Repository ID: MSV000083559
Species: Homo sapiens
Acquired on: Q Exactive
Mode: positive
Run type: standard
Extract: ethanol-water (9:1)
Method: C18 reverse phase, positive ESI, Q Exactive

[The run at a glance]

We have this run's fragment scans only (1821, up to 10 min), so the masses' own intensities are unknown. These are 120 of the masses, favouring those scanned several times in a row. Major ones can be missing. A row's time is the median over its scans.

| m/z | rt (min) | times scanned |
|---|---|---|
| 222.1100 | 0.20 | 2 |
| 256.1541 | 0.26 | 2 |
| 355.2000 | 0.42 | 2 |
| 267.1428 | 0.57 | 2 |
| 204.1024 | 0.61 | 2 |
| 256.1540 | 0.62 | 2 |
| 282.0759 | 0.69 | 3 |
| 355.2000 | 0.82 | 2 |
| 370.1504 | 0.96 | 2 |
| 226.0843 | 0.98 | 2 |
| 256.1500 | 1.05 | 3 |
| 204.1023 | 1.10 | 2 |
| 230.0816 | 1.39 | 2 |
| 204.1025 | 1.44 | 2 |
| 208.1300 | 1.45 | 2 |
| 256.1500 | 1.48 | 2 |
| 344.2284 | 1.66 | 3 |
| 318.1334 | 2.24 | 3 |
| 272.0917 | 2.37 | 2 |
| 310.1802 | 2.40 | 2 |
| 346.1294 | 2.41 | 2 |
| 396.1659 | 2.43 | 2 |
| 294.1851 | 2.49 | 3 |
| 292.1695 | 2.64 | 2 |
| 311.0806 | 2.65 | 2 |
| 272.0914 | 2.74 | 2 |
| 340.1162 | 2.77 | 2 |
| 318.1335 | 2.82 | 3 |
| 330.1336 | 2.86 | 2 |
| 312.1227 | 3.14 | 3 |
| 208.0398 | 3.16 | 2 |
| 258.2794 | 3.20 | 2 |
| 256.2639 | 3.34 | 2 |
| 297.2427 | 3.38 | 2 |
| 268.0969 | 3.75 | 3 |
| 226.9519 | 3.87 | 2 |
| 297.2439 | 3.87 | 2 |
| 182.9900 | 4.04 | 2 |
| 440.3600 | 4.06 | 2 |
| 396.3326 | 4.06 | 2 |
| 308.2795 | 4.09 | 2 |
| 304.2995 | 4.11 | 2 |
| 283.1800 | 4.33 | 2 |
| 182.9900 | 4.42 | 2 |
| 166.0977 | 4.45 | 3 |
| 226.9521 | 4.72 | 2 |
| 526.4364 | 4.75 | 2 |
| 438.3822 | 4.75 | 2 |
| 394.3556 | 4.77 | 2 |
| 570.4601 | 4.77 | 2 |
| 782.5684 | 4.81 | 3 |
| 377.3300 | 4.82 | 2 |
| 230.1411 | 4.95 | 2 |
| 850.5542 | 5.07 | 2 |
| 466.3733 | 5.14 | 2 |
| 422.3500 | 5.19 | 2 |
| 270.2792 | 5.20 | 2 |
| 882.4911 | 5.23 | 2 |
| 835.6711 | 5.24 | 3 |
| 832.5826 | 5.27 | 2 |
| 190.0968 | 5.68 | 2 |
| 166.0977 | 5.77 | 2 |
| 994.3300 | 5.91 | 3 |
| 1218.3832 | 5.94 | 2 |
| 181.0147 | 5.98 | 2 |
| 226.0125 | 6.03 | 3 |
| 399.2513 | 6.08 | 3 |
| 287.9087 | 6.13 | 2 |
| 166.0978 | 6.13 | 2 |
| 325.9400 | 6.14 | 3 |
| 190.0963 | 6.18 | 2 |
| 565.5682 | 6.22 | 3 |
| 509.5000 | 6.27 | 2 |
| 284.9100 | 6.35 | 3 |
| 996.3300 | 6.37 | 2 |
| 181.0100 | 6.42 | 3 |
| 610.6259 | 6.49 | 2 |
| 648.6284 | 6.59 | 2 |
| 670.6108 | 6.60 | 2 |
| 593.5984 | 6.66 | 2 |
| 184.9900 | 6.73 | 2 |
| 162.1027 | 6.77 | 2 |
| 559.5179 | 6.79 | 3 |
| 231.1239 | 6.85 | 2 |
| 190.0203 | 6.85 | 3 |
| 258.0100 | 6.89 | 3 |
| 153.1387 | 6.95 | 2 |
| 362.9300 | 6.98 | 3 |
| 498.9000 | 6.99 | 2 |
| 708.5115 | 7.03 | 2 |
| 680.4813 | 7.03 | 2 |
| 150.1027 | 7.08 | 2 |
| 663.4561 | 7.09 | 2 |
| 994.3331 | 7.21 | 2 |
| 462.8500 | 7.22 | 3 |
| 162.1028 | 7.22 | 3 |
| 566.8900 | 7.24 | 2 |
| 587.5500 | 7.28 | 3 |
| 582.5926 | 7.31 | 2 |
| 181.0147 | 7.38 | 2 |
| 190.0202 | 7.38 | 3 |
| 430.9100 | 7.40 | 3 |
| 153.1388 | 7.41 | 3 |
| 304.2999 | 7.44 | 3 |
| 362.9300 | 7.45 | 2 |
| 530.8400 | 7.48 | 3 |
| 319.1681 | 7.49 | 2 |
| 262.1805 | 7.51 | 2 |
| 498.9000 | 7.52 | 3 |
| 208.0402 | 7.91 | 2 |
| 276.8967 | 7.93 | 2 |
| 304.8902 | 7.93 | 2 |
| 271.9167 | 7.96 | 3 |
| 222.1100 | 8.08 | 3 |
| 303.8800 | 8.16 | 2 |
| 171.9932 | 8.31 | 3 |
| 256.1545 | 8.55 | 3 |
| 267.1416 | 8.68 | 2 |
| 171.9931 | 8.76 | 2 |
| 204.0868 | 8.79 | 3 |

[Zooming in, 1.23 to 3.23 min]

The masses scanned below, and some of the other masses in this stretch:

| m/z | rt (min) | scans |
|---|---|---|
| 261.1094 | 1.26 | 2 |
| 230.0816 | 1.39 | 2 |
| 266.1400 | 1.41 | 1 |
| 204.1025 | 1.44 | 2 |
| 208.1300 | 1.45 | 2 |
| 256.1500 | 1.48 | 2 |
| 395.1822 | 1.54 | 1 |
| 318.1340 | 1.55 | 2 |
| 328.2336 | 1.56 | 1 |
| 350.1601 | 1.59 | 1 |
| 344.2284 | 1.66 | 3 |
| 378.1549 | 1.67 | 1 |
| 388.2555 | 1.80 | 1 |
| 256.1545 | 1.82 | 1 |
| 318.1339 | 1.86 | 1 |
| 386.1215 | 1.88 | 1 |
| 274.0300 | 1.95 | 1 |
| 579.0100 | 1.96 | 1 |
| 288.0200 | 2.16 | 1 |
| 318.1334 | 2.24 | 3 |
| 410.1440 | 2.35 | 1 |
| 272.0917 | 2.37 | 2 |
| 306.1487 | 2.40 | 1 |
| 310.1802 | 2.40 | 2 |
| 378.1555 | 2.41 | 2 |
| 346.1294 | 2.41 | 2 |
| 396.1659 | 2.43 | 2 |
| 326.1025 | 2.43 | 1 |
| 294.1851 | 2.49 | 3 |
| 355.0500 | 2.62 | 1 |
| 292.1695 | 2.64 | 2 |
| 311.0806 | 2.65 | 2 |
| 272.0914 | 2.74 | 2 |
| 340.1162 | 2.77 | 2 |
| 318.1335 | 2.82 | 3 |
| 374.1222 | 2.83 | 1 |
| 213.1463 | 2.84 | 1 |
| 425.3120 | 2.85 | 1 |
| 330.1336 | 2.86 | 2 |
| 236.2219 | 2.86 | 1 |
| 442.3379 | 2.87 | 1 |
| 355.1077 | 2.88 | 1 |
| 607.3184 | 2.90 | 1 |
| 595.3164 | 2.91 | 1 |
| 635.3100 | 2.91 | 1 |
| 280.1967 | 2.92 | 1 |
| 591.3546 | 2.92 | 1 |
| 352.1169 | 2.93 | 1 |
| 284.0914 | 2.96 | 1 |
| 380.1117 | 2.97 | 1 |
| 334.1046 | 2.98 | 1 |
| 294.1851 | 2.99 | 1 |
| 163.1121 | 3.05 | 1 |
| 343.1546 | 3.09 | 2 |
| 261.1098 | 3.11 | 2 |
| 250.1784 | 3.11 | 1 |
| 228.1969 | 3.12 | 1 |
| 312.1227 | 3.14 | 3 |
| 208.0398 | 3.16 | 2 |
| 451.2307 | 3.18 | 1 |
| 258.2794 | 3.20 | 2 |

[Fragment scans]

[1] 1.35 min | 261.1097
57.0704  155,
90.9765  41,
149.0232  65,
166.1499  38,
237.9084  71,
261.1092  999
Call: C13H18NaO4+; most likely C13H18O4 as [M+Na]+. No structure assigned. Estimated probability 0.76.
Annotated peaks:
- 261.1092 precursor
- 149.0232 C8H5O3+
- 57.0704 C4H9+
Structure candidates for C13H18O4 [M+Na]+, most likely first:
- 2-butoxyethyl 2-hydroxybenzoate, CCCCOCCOC(=O)c1ccccc1O, p=0.06
- 4-hydroxy-6-methyl-3-(5-methylhexanoyl)pyran-2-one, Cc1cc(O)c(C(=O)CCCC(C)C)c(=O)o1 (in silico), p=0.04
- something else, p=0.90

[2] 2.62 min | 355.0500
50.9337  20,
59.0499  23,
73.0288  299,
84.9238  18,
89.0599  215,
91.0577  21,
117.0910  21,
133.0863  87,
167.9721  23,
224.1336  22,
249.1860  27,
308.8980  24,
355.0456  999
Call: By mass alone: 89.0599 C4H9O2+, 73.0288 C3H5O2+, 59.0499 C3H7O+. Formula candidates: C15H15O8S+ 0.28. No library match.

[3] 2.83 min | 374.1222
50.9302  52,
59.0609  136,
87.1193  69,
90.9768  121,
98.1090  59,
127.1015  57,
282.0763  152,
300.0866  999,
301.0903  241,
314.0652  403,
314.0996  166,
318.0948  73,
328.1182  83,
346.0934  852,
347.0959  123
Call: C19H20NO7+; most likely C19H19NO7 as [M+H]+. No structure assigned. Estimated probability 0.77.
Annotated peaks:
- 346.0934 C17H16NO7+ (C2H4 lost)
- 328.1182 C18H18NO5+ (CH2O2 lost)
- 314.0652 C16H12NO6+ (C3H8O lost)
- 300.0866 C16H14NO5+ (C3H6O2 lost)
- 282.0763 C16H12NO4+ (C3H8O3 lost)

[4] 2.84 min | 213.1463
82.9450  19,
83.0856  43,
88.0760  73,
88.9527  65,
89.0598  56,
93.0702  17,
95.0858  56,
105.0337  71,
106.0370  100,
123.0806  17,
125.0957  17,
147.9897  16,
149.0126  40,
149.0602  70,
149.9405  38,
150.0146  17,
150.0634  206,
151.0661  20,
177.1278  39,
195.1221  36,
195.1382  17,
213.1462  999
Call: Ion formula C10H22NaO3+; adduct and structure open. Another ion of the same compound would help confirm this.

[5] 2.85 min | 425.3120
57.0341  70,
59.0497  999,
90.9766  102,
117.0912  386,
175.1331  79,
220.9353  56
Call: C21H44O8, seen as [M+H]+. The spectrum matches PPG (7), CC(O)COC(C)COC(C)COC(C)COC(C)COC(C)COC(C)CO (MSI level 2). Isomers are not excluded.
Annotated peaks:
- 175.1331 C9H19O3+
- 117.0912 C6H13O2+
- 59.0497 C3H7O+
- 57.0341 C3H5O+

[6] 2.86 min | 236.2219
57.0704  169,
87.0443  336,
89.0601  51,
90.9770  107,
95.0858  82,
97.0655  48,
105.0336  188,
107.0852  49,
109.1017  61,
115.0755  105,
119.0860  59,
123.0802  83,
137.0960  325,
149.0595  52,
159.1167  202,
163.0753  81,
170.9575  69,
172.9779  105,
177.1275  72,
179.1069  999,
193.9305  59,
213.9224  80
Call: Ion formula probably C12H30NO3+. The call may need more than this one scan.

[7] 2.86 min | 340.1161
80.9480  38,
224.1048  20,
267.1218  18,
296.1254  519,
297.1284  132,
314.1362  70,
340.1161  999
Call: C17H19NNaO5+; most likely C17H19NO5 as [M+Na]+. No structure assigned. Another ion of the same compound would help confirm this. Estimated probability 0.82.
Annotated peaks:
- 340.1161 precursor
- 296.1254 C16H19NNaO3+ (CO2 lost)

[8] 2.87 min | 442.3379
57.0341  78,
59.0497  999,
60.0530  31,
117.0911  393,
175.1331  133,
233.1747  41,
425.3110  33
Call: Appears at about the same time as scan 5, and together they fit one molecule, C21H44O8, as [M+H]+ there and [M+NH4]+ here. Likely PPG (7), CC(O)COC(C)COC(C)COC(C)COC(C)COC(C)COC(C)CO (C21H44O8, [M+NH4]+). Estimated probability 0.86.
Annotated peaks:
- 233.1747 C12H25O4+
- 175.1331 C9H19O3+
- 117.0911 C6H13O2+
- 59.0497 C3H7O+
- 57.0341 C3H5O+
Structure candidates for C21H44O8 [M+NH4]+, most likely first:
- PPG (7), CC(O)COC(C)COC(C)COC(C)COC(C)COC(C)COC(C)CO, p=0.86
- CC(O)COCC(C)OCC(C)OCC(C)OCC(C)OCC(C)OCC(C)O, p=0.03
- something else, p=0.11

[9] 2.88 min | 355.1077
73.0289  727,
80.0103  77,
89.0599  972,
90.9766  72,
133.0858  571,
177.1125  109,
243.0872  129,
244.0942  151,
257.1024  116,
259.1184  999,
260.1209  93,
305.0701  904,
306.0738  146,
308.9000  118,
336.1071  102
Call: Ion formula probably C14H19N4O5S+. Estimated probability 0.69.
Annotated peaks:
- 305.0701 C13H13N4O3S+
- 259.1184 C13H15N4O2+ (CH4O3S lost)
- 257.1024 C13H13N4O2+
- 244.0942 C9H14N3O5+ (C5H5NS lost)
- 243.0872 C12H11N4O2+
- 133.0858 C6H13O3+
- 89.0599 C4H9O2+
- 73.0289 C3H5O2+

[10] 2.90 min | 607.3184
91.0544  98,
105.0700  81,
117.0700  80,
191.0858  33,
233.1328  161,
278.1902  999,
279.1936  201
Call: By mass alone: 117.0700 C9H9+, 105.0700 C8H9+, 91.0544 C7H7+. No formula scored well. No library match.

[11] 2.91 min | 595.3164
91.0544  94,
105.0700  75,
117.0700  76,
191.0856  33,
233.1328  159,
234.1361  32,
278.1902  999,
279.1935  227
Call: By mass alone: 117.0700 C9H9+, 105.0700 C8H9+, 91.0544 C7H7+. No formula scored well. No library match.

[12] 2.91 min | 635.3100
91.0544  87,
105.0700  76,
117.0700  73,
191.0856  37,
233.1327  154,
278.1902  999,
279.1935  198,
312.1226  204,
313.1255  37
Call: By mass alone: 117.0700 C9H9+, 105.0700 C8H9+, 91.0544 C7H7+. No formula scored well. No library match.

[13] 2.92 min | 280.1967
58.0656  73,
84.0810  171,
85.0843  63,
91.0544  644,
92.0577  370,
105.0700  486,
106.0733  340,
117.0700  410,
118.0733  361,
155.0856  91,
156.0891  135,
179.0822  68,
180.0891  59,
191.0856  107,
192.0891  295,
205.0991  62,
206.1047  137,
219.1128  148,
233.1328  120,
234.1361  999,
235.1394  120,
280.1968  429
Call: By mass alone: 58.0656 C3H8N+. No formula scored well. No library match.

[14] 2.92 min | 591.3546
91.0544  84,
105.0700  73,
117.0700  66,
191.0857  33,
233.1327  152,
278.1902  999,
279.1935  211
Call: By mass alone: 117.0700 C9H9+, 105.0700 C8H9+, 91.0544 C7H7+. No formula scored well. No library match.

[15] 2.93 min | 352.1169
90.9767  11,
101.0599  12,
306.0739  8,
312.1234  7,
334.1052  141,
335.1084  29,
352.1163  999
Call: C18H19NNaO5+; most likely C18H19NO5 as [M+Na]+. No structure assigned. Estimated probability 0.73.
Annotated peaks:
- 352.1163 precursor
- 334.1052 C18H17NNaO4+ (H2O lost)
- 306.0739 C16H13NNaO4+ (C2H6O lost)
- 101.0599 C5H9O2+

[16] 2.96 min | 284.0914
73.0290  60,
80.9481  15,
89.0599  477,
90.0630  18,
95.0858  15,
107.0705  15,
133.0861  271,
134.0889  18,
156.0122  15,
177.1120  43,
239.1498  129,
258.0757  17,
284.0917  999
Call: By mass alone: 89.0599 C4H9O2+, 73.0290 C3H5O2+. No formula scored well. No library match.

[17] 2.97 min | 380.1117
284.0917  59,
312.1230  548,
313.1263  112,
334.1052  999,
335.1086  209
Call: Ion formula probably C19H19NNaO6+. Another ion of the same compound would help confirm this. Estimated probability 0.90.
Annotated peaks:
- 334.1052 C18H17NNaO4+ (CH2O2 lost)

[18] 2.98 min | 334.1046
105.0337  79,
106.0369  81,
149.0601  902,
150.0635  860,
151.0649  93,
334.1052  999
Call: Ion formula C18H17NNaO4+; adduct and structure open. Another ion of the same compound would help confirm this.

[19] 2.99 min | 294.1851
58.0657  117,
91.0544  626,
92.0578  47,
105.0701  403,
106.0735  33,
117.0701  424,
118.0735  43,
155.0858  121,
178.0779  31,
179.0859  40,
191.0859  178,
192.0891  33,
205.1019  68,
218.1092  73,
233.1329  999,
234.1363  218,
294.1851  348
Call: Likely Amitriptylinoxide, C[N+](C)([O-])CCC=C1c2ccccc2CCc2ccccc21 (C20H23NO, [M+H]+). Estimated probability 0.83. Likely class: Dibenzocycloheptenes.
Annotated peaks:
- 294.1851 precursor
- 233.1329 C18H17+ (*CCC=C1c2ccccc2CCc2ccccc21)
- 205.1019 C16H13+ (*C=C1c2ccccc2CCc2ccccc21)
- 191.0859 C15H11+ (C5H13NO lost)
- 179.0859 C14H11+ (C6H13NO lost)
- 155.0858 C12H11+ (C8H13NO lost)
- 117.0701 C9H9+ (C11H15NO lost)
- 105.0701 C8H9+ (C12H15NO lost)
- 91.0544 C7H7+ benzyl/tropylium
- 58.0657 C3H8N+ dimethyliminium
Structure candidates for C20H23NO [M+H]+, most likely first:
- Amitriptylinoxide, C[N+](C)([O-])CCC=C1c2ccccc2CCc2ccccc21, p=0.83
- something else, p=0.17

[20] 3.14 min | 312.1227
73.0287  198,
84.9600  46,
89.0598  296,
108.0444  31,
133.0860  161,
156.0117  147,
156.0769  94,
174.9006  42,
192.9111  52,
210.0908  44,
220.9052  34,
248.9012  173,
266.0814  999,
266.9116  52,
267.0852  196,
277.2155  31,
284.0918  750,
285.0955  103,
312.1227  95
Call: C18H18NO4+; most likely C18H17NO4 as [M+H]+. No structure assigned. This scan alone may not settle the call. Estimated probability 0.87.
Annotated peaks:
- 312.1227 precursor
- 284.0918 C16H14NO4+ (C2H4 lost)
- 266.0814 C16H12NO3+ (C2H6O lost)
- 210.0908 C14H12NO+ (C4H6O3 lost)
- 73.0287 C3H5O2+

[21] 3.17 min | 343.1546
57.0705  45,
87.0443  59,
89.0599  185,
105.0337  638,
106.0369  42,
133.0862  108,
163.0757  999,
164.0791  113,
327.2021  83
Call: Tentatively Di(propylene glycol) dibenzoate, CC(COCC(C)OC(=O)c1ccccc1)OC(=O)c1ccccc1 (C20H22O5, [M+H]+). Estimated probability 0.59. Likely class: Benzene and substituted derivatives.
Annotated peaks:
- 163.0757 C10H11O2+ (C10H12O3 lost)
- 105.0337 C7H5O+
- 87.0443 C4H7O2+
- 57.0705 C4H9+
Structure candidates for C20H22O5 [M+H]+, most likely first:
- Di(propylene glycol) dibenzoate, CC(COCC(C)OC(=O)c1ccccc1)OC(=O)c1ccccc1, p=0.59
- 2-(2-benzoyloxypropoxy)propyl benzoate, CC(COC(=O)c1ccccc1)OCC(C)OC(=O)c1ccccc1, p=0.11
- 3-(3-benzoyloxypropoxy)propyl benzoate, O=C(OCCCOCCCOC(=O)c1ccccc1)c1ccccc1, p=0.10
- 2-(1-benzoyloxypropan-2-yloxy)propyl benzoate, CC(COC(=O)c1ccccc1)OC(C)COC(=O)c1ccccc1, p=0.09
- something else, p=0.11

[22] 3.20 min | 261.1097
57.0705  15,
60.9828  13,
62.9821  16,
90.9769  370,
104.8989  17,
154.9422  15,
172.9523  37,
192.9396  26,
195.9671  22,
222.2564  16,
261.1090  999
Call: Likely inorganic or metal-containing ion. Estimated probability 0.80.

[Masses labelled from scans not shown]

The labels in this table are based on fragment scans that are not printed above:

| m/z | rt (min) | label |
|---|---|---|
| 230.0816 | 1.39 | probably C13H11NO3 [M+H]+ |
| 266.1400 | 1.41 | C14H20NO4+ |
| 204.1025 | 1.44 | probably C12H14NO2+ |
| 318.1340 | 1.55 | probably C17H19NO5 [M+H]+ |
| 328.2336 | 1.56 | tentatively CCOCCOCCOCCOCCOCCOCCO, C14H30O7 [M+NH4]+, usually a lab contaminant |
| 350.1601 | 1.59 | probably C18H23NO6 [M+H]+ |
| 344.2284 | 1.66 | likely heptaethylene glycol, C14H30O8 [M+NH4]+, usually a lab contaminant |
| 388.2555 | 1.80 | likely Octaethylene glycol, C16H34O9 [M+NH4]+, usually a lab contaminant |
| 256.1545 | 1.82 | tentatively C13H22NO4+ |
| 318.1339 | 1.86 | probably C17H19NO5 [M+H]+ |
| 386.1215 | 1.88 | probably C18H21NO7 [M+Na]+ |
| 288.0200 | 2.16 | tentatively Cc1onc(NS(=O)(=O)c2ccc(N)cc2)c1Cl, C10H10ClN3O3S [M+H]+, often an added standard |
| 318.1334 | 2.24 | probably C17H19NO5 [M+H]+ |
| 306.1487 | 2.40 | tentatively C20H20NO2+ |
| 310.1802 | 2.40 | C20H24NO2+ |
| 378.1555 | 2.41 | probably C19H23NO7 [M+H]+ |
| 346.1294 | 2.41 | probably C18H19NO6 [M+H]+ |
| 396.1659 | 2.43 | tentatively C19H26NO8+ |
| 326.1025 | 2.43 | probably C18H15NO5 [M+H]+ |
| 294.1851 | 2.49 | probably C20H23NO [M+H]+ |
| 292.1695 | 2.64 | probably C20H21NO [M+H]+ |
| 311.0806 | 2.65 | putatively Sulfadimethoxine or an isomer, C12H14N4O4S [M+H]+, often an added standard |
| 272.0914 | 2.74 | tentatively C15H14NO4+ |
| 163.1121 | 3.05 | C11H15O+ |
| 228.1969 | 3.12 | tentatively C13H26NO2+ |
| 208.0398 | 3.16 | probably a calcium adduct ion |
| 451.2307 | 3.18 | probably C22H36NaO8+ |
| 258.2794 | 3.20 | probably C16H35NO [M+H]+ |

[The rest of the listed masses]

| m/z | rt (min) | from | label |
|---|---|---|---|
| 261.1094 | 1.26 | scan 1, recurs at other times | probably C13H18O4 [M+Na]+ (perhaps background, or a peak's tail) |
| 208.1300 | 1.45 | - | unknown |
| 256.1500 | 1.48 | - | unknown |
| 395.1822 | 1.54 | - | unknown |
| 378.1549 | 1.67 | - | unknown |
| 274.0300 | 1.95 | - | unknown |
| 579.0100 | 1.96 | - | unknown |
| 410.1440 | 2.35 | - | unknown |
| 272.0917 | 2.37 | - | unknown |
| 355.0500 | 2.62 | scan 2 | unknown |
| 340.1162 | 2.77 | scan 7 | probably C17H19NO5 [M+Na]+ |
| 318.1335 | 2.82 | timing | probably [M+H]+ of the molecule that gives 340.1162 (C17H19NO5) |
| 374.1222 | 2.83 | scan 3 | probably C19H19NO7 [M+H]+ |
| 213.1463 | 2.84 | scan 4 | probably C10H22NaO3+ |
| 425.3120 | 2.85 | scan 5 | putatively PPG (7), C21H44O8 [M+H]+, usually a lab contaminant |
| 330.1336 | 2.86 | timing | probably [M+H]+ of the molecule that gives 352.1169 (C18H19NO5) |
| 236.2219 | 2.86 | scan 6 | tentatively C12H30NO3+ |
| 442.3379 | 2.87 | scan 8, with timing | probably [M+NH4]+ of the molecule that gives 425.3120 (putatively PPG (7)), usually a lab contaminant |
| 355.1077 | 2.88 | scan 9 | tentatively C14H19N4O5S+ |
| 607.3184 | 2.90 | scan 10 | unknown |
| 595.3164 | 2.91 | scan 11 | unknown |
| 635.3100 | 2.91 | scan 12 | unknown |
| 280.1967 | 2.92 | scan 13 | unknown |
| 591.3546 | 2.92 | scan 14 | unknown |
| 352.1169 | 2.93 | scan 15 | probably C18H19NO5 [M+Na]+ |
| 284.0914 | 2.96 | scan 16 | unknown |
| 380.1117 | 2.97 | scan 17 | tentatively C19H19NNaO6+ |
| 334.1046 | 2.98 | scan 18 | probably C18H17NNaO4+ |
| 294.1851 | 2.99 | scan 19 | likely Amitriptylinoxide, C20H23NO [M+H]+ |
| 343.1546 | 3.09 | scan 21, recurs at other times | tentatively Di(propylene glycol) dibenzoate, C20H22O5 [M+H]+, usually a lab contaminant (perhaps background, or a peak's tail) |
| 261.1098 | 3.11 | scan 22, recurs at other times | probably an inorganic or metal-containing ion (perhaps background, or a peak's tail) |
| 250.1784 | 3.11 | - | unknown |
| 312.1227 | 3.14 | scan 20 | probably C18H17NO4 [M+H]+ |

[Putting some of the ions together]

- At 2.77 min, 2 masses probably come from one molecule, C17H19NO5: 340.1162 [M+Na]+ and 318.1335 [M+H]+.
- At 2.85 min, 2 masses probably come from one molecule, putatively PPG (7) (C21H44O8), usually a lab contaminant: 425.3120 [M+H]+ and 442.3379 [M+NH4]+.
- At 2.93 min, 2 masses probably come from one molecule, C18H19NO5: 352.1169 [M+Na]+ and 330.1336 [M+H]+.